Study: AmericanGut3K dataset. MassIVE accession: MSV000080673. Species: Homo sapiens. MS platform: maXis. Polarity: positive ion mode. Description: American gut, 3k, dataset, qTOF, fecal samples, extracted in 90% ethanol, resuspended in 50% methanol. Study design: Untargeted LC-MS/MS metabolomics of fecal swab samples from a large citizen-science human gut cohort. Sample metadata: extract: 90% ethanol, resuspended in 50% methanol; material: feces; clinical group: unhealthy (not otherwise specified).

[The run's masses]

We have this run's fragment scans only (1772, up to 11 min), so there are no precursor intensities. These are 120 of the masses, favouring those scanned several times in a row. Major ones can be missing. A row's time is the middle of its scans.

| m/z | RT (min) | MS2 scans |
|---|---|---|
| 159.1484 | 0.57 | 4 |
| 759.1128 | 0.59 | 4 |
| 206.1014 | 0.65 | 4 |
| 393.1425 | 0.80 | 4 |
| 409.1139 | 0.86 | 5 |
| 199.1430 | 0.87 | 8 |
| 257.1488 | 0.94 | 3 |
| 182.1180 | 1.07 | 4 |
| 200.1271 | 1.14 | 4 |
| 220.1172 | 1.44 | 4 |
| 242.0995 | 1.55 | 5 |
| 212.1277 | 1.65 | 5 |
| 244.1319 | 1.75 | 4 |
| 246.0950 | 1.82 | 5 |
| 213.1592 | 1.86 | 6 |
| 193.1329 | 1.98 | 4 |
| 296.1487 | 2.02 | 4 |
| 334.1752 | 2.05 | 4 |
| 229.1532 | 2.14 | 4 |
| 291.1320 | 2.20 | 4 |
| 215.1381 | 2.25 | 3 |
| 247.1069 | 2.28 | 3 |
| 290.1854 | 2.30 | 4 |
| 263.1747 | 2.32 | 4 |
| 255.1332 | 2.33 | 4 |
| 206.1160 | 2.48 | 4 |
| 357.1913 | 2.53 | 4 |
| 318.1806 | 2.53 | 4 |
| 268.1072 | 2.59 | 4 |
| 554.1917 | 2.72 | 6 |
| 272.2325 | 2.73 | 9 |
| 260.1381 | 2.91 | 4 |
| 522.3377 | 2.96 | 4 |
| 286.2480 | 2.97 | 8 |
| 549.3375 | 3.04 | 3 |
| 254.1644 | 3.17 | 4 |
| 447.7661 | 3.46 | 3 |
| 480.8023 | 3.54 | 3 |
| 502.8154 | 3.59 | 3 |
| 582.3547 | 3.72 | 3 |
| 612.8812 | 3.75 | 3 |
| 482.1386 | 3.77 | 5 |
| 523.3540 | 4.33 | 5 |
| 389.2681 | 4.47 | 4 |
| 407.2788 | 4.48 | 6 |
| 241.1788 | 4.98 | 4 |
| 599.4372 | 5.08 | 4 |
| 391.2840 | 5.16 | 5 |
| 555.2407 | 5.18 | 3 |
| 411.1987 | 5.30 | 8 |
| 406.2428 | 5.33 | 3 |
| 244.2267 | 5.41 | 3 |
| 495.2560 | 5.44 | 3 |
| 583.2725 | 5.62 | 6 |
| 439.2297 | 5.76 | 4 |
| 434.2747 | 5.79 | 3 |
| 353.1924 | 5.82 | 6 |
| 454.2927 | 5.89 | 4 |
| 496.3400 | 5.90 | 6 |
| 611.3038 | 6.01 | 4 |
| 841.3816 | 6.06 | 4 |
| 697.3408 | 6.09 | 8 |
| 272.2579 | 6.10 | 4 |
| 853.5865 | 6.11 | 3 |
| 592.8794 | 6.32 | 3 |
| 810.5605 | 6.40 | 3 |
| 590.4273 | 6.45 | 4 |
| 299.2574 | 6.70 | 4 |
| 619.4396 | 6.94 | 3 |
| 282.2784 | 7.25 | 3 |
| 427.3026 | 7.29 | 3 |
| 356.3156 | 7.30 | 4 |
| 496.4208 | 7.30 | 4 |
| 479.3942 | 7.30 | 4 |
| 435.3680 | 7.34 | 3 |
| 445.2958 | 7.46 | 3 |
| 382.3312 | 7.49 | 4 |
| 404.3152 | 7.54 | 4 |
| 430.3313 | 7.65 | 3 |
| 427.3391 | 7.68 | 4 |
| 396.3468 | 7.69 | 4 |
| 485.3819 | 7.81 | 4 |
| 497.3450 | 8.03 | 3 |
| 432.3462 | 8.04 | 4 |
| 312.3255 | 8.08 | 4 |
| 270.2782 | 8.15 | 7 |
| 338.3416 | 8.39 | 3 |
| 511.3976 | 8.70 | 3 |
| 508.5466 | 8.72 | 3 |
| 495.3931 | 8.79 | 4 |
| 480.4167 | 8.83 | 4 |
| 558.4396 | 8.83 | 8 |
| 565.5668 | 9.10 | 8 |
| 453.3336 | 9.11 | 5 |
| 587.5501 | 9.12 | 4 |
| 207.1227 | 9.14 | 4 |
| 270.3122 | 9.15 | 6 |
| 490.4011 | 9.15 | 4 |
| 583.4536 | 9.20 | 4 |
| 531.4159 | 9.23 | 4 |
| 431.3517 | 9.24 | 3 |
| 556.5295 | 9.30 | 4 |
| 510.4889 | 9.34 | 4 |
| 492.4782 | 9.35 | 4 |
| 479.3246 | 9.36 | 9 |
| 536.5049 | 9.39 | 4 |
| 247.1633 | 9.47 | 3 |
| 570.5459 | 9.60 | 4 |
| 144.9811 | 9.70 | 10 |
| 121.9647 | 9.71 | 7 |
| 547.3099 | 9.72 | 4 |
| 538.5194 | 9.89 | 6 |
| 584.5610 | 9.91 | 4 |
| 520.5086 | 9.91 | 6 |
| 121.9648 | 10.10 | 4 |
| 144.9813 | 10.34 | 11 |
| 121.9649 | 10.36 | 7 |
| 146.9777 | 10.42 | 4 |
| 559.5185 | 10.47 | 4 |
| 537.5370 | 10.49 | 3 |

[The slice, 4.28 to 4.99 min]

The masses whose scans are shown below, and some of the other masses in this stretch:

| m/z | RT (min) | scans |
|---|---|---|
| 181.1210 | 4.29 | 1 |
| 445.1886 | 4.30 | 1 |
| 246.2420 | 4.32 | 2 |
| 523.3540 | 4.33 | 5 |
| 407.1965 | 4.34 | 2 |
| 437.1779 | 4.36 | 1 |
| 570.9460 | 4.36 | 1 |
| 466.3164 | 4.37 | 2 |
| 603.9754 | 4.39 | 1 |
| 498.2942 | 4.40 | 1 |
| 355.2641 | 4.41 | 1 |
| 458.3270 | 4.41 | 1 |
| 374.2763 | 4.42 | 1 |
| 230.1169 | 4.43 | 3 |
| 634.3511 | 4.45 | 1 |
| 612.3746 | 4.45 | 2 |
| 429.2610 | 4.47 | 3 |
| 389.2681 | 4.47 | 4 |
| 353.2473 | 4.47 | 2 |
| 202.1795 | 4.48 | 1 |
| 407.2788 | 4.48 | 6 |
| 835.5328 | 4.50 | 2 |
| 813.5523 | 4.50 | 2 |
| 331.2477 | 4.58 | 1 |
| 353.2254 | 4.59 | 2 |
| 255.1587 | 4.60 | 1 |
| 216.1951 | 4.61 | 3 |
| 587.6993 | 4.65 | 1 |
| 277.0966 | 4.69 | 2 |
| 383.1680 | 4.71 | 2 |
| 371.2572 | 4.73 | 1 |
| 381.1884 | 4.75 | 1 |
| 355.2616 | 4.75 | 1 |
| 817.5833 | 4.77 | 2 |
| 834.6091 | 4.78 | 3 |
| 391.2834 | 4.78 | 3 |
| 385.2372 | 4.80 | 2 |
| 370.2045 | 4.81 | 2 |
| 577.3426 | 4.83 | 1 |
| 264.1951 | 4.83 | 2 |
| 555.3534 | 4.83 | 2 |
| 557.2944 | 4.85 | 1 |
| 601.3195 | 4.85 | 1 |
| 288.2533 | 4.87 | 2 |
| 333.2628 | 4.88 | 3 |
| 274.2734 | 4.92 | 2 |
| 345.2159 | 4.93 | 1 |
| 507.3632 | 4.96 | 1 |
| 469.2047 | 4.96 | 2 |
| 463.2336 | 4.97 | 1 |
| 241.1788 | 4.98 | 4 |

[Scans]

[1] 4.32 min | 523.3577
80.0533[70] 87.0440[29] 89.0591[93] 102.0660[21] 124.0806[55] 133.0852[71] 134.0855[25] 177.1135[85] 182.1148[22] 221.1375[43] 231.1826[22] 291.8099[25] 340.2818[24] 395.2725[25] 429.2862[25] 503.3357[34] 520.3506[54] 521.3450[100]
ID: Small ions: 133.0852 C6H13O3+, 89.0591 C4H9O2+, 87.0440 C4H7O2+. Commonly read as 133.0852 (polyethylene glycol unit), 89.0591 (polyethylene glycol unit), though other structures fit.

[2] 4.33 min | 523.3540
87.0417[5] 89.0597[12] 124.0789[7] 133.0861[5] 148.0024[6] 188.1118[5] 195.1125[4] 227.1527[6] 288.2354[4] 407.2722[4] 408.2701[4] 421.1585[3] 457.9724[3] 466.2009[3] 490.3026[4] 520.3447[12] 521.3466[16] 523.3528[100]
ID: Small ions: 89.0597 C4H9O2+. Commonly read as 89.0597 (polyethylene glycol unit), though other structures fit.

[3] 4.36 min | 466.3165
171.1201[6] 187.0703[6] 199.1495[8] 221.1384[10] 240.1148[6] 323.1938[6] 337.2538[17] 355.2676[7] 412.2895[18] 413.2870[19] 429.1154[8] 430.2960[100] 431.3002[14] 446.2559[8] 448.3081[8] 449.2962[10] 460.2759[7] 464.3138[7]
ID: Ion formula C26H44NO6+; adduct and structure open.

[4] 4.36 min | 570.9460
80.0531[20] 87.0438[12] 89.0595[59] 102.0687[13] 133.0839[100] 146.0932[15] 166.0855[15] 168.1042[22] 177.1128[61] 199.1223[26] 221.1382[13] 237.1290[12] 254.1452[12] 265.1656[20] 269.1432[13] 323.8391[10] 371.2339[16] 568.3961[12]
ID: Small ions: 89.0595 C4H9O2+, 87.0438 C4H7O2+. Commonly read as 89.0595 (polyethylene glycol unit), though other structures fit.

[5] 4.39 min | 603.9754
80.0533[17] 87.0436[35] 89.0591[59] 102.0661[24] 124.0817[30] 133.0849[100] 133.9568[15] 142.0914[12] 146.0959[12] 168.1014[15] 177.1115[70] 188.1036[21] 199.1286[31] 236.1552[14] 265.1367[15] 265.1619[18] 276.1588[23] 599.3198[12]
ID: Small ions: 168.1014 C9H14NO2+, 146.0959 C10H12N+, 89.0591 C4H9O2+, 87.0436 C4H7O2+. Commonly read as 89.0591 (polyethylene glycol unit), though other structures fit.

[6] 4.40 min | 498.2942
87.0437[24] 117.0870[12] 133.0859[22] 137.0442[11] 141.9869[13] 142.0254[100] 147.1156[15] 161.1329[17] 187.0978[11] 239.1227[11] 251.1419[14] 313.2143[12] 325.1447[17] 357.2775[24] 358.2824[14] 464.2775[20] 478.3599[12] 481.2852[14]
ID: Small ions: 147.1156 C11H15+, 87.0437 C4H7O2+.

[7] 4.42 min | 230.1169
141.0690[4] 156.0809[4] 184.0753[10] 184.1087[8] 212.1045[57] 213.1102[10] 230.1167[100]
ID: Ion formula C14H16NO2+; adduct and structure open. This scan alone may not settle the call. Estimated probability 0.97.
Assigned peaks: 230.1167 = precursor; 212.1045 = C14H14NO+; 184.0753 = C12H10NO+; 141.0690 = C11H9+

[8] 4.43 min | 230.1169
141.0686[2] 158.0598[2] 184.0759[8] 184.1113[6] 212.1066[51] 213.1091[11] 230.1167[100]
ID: C14H16NO2+; most likely C14H15NO2 as [M+H]+. No structure assigned. This scan alone may not settle the call. Estimated probability 0.91.
Assigned peaks: 230.1167 = precursor; 212.1066 = C14H14NO+; 184.1113 = C13H14N+; 158.0598 = C10H8NO+; 141.0686 = C11H9+

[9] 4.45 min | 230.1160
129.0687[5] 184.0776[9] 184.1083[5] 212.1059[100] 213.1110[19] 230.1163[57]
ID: C14H16NO2+; most likely C14H15NO2 as [M+H]+. No structure assigned. This scan alone may not settle the call. Estimated probability 0.87.
Assigned peaks: 230.1163 = precursor; 212.1059 = C14H14NO+; 129.0687 = C10H9+

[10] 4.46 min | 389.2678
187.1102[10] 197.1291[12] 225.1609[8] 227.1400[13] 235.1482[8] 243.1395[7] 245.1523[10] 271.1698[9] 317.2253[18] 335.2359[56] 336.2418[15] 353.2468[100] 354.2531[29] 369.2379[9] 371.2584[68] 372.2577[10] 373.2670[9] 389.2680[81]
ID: [M+H-H2O]+ of C24H38O5; best candidate, uncertain: 7-Ketodeoxycholic acid, CC(CCC(=O)O)C1CCC2C3C(=O)CC4CC(O)CCC4(C)C3CC(O)C12C. Estimated probability 0.69.
Assigned peaks: 389.2680 = precursor; 354.2531 = C24H34O2+•; 353.2468 = C24H33O2+; 335.2359 = C24H31O+; 317.2253 = C24H29+; 245.1523 = C16H21O2+; 187.1102 = C13H15O+
Ranked candidates: 7-Ketodeoxycholic acid, CC(CCC(=O)O)C1CCC2C3C(=O)CC4CC(O)CCC4(C)C3CC(O)C12C as [M+H-H2O]+, p=69%; CC(CCC(=O)O)C1CCC2C3=CCC4CC(O)CCC4(C)C3=CC(O)C21C as [M+H]+, p=4%; none of these, p=27%

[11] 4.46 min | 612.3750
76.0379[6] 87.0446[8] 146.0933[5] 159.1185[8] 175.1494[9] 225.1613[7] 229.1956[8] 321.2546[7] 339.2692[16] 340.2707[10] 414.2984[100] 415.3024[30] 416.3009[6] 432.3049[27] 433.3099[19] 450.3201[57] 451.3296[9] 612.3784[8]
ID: C32H54NO10+; most likely C32H53NO10 as [M+H]+. No structure assigned. Estimated probability 0.90.
Assigned peaks: 450.3201 = C26H44NO5+; 414.2984 = C26H40NO3+; 321.2546 = C24H33+; 225.1613 = C17H21+; 76.0379 = C2H6NO2+
Ranked candidates for C32H53NO10 [M+H]+: CC(CCC(=O)NCC(=O)O)C1CCC2C3C(O)CC4CC(OC5OC(CO)C(O)C(O)C5O)CCC4(C)C3CCC12C (in silico), p=9%; CC(CCC(=O)NCC(=O)O)C1CCC2C3CCC4CC(OC5OC(CO)C(O)C(O)C5O)CCC4(C)C3CC(O)C12C, p=6%; CC(CCC(=O)NCC(=O)O)C1CCC2C3C(OC4OC(CO)C(O)C(O)C4O)CC4CC(O)CCC4(C)C3CCC12C (in silico), p=3%; none of these, p=82%

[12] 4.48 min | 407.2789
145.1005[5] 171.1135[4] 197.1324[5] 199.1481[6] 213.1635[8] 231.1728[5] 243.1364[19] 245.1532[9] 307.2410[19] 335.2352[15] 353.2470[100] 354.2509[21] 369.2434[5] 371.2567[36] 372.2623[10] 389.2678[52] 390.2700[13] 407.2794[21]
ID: Elutes with scan 10, and together they fit one molecule, C24H38O5, as [M+H-H2O]+ there and [M+H]+ here. Going by this scan only: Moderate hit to 3-alpha-7-beta-12-keto, CC(CCC(=O)O)C1CCC2C3C(O)CC4CC(O)CCC4(C)C3CC(=O)C12C; C24H38O5 as [M+H]+. The formula is firmer than the structure. The isomer 7-Ketodeoxycholic acid (CC(CCC(=O)O)C1CCC2C3C(=O)CC4CC(O)CCC4(C)C3CC(O)C12C) fits about as well.
Assigned peaks: 407.2794 = precursor; 389.2678 = C24H37O4+; 353.2470 = C24H33O2+; 307.2410 = C23H31+; 245.1532 = C16H21O2+; 231.1728 = C16H23O+; 145.1005 = C11H13+

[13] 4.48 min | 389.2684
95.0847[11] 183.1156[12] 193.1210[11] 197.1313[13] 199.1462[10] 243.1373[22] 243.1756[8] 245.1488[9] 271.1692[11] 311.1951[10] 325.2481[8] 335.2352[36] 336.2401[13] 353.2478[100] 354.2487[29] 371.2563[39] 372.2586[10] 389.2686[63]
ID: Losses from the precursor: H2O to 371.2563, 3 H2O to 335.2352. Small ions: 95.0847 C7H11+.

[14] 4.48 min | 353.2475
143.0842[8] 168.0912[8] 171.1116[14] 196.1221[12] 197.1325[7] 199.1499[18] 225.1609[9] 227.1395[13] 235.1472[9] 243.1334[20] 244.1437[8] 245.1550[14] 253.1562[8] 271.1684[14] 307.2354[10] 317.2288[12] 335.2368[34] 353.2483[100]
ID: Small ions: 143.0842 C11H11+.

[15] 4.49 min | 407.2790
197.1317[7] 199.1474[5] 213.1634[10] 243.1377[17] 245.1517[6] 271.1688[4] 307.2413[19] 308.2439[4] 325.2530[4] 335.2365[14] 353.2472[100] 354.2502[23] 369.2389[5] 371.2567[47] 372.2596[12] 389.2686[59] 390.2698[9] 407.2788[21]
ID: Comes out with scan 10, and the two masses fit one molecule, C24H38O5, as [M+H-H2O]+ there and [M+H]+ here. The ion is then C24H39O5+.

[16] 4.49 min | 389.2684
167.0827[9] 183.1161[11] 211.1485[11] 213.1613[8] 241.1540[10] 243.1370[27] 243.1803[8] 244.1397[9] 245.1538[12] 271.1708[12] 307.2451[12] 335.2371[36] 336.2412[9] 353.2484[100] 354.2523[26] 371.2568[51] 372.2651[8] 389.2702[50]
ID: Ion formula C24H37O4+; adduct and structure open. This scan alone may not settle the call.

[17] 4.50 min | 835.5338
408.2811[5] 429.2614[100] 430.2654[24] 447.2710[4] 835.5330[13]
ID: Comes out with scan 10, and the two masses fit one molecule, C24H38O5, as [M+H-H2O]+ there and [2M+Na]+ here. That would make the ion C48H76NaO10+.
Assigned peaks: 835.5330 = precursor; 429.2614 = C26H37O5+

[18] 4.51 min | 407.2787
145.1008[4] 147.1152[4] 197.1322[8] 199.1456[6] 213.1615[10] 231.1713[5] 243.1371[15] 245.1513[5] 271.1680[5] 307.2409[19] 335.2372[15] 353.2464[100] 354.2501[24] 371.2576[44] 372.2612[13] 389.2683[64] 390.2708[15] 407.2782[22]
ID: Comes out with scan 10, and the two masses fit one molecule, C24H38O5, as [M+H-H2O]+ there and [M+H]+ here. The ion is then C24H39O5+.

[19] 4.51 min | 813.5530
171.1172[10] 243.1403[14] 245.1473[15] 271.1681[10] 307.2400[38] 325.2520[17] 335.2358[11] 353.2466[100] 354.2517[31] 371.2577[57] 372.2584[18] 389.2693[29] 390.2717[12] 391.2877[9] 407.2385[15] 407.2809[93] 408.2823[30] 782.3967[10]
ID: Comes out with scan 10, and together they fit one molecule, C24H38O5, as [M+H-H2O]+ there and [2M+H]+ here. That would make the ion C48H77O10+.

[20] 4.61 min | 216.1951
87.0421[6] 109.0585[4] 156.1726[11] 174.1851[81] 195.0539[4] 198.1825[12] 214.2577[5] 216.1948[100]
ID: Ion formula C12H26NO2+; adduct and structure open. This scan alone may not settle the call.

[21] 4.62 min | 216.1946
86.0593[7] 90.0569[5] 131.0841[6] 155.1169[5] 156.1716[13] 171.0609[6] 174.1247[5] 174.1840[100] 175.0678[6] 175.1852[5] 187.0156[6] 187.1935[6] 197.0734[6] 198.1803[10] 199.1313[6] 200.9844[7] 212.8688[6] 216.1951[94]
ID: C12H26NO2+; most likely C12H25NO2 as [M+H]+. No structure assigned. This scan alone may not settle the call. Estimated probability 0.90.
Assigned peaks: 216.1951 = precursor; 174.1840 = C10H24NO+; 86.0593 = C4H8NO+
Ranked candidates for C12H25NO2 [M+H]+: CC(=O)NCCCCCCCCCCO (in silico), p=13%; CCCCCCCCN(CCO)C(C)=O (in silico), p=4%; none of these, p=83%

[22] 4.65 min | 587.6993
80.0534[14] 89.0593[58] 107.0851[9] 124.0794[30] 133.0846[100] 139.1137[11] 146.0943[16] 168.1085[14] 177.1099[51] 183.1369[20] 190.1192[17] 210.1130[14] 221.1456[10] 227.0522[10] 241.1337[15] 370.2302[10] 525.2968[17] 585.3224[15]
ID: Small ions: 107.0851 C8H11+, 89.0593 C4H9O2+. Commonly read as 89.0593 (polyethylene glycol unit), though other structures fit.

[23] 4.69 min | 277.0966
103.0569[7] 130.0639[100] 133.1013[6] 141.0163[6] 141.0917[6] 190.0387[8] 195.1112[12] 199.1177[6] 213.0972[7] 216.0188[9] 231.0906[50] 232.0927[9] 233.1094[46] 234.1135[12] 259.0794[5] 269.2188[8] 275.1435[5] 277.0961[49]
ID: C17H13N2O2+; most likely C17H12N2O2 as [M+H]+. No structure assigned. Estimated probability 0.96.
Assigned peaks: 277.0961 = precursor; 231.0906 = C16H11N2+; 130.0639 = C9H8N+

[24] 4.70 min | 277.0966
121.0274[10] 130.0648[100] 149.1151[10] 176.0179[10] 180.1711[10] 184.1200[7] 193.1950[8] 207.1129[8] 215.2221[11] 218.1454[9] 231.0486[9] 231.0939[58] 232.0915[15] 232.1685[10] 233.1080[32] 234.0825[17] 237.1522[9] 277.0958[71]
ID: C17H13N2O2+; most likely C17H12N2O2 as [M+H]+. No structure assigned.

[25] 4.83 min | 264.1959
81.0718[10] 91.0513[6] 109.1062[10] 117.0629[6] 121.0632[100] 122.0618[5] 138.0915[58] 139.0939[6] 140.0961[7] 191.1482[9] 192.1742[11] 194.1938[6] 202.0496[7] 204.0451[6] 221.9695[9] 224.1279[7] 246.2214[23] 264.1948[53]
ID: C16H26NO2+; most likely C16H25NO2 as [M+H]+. No structure assigned. Estimated probability 0.95.
Assigned peaks: 264.1948 = precursor; 192.1742 = C13H22N+; 121.0632 = C8H9O+
Ranked candidates for C16H25NO2 [M+H]+: N-[2-(4-hydroxyphenyl)ethyl]octanamide, CCCCCCCC(=O)NCCc1ccc(O)cc1, p=27%; none of these, p=73%

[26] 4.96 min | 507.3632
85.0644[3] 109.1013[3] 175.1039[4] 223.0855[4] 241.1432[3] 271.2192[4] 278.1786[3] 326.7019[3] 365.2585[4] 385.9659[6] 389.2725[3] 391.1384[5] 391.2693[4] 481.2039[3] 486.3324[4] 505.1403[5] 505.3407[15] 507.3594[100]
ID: Small ions: 109.1013 C8H13+, 85.0644 C5H9O+.

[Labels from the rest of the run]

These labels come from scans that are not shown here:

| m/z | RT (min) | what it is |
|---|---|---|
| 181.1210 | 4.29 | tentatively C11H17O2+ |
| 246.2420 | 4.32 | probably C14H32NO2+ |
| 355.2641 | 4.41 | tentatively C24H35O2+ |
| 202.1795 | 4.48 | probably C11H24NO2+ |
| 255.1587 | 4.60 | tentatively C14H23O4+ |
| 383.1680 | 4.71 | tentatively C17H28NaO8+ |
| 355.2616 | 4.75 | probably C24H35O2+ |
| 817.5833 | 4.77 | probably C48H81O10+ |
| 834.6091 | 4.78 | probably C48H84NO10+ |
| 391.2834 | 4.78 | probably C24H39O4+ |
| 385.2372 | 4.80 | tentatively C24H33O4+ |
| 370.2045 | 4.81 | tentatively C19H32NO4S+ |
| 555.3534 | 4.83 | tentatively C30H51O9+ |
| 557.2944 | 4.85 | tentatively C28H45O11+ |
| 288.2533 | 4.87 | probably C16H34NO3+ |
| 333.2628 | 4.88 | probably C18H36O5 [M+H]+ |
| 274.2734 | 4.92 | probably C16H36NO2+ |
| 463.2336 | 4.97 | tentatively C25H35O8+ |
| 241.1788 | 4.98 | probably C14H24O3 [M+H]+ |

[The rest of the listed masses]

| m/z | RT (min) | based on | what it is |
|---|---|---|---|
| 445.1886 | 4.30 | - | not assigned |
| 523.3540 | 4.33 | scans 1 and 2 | not assigned |
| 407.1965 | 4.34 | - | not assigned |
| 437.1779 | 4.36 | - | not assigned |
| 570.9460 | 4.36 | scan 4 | not assigned |
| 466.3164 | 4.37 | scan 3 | probably C26H44NO6+ |
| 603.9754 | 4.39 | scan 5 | not assigned |
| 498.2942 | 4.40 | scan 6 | not assigned |
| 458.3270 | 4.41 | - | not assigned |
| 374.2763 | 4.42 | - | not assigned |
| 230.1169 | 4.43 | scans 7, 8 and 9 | probably C14H15NO2 [M+H]+ |
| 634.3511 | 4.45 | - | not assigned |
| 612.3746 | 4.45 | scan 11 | probably C32H53NO10 [M+H]+ |
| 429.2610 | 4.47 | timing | probably [M+Na]+ of the molecule that gives 407.2788 (tentatively 3-alpha-7-beta-12-keto or an isomer) |
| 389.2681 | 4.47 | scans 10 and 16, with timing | tentatively 7-Ketodeoxycholic acid, C24H38O5 [M+H-H2O]+, though it may just be [M+H-H2O]+ of the molecule that gives 407.2788 (tentatively 3-alpha-7-beta-12-keto or an isomer) |
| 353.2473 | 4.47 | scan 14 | not assigned |
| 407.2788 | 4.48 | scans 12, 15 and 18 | tentatively 3-alpha-7-beta-12-keto or an isomer, C24H38O5 [M+H]+ |
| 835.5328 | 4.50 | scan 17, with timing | probably [2M+Na]+ of the molecule that gives 407.2788 (tentatively 3-alpha-7-beta-12-keto or an isomer) |
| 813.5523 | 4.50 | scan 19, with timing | probably [2M+H]+ of the molecule that gives 407.2788 (tentatively 3-alpha-7-beta-12-keto or an isomer) |
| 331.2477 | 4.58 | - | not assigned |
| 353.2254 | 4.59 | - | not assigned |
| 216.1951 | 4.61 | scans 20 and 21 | probably C12H25NO2 [M+H]+ |
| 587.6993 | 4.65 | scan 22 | not assigned |
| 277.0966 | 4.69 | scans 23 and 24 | probably C17H12N2O2 [M+H]+ |
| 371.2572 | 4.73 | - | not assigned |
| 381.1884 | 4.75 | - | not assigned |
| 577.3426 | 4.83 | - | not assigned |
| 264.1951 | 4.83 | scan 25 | probably C16H25NO2 [M+H]+ |
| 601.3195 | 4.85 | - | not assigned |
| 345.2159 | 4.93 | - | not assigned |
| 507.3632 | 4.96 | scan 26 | not assigned |
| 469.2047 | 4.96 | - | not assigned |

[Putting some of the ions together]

- At 4.48 min, 4 masses probably come from one molecule, tentatively 3-alpha-7-beta-12-keto or an isomer (C24H38O5): 407.2788 [M+H]+, 429.2610 [M+Na]+, 813.5523 [2M+H]+ and 835.5328 [2M+Na]+.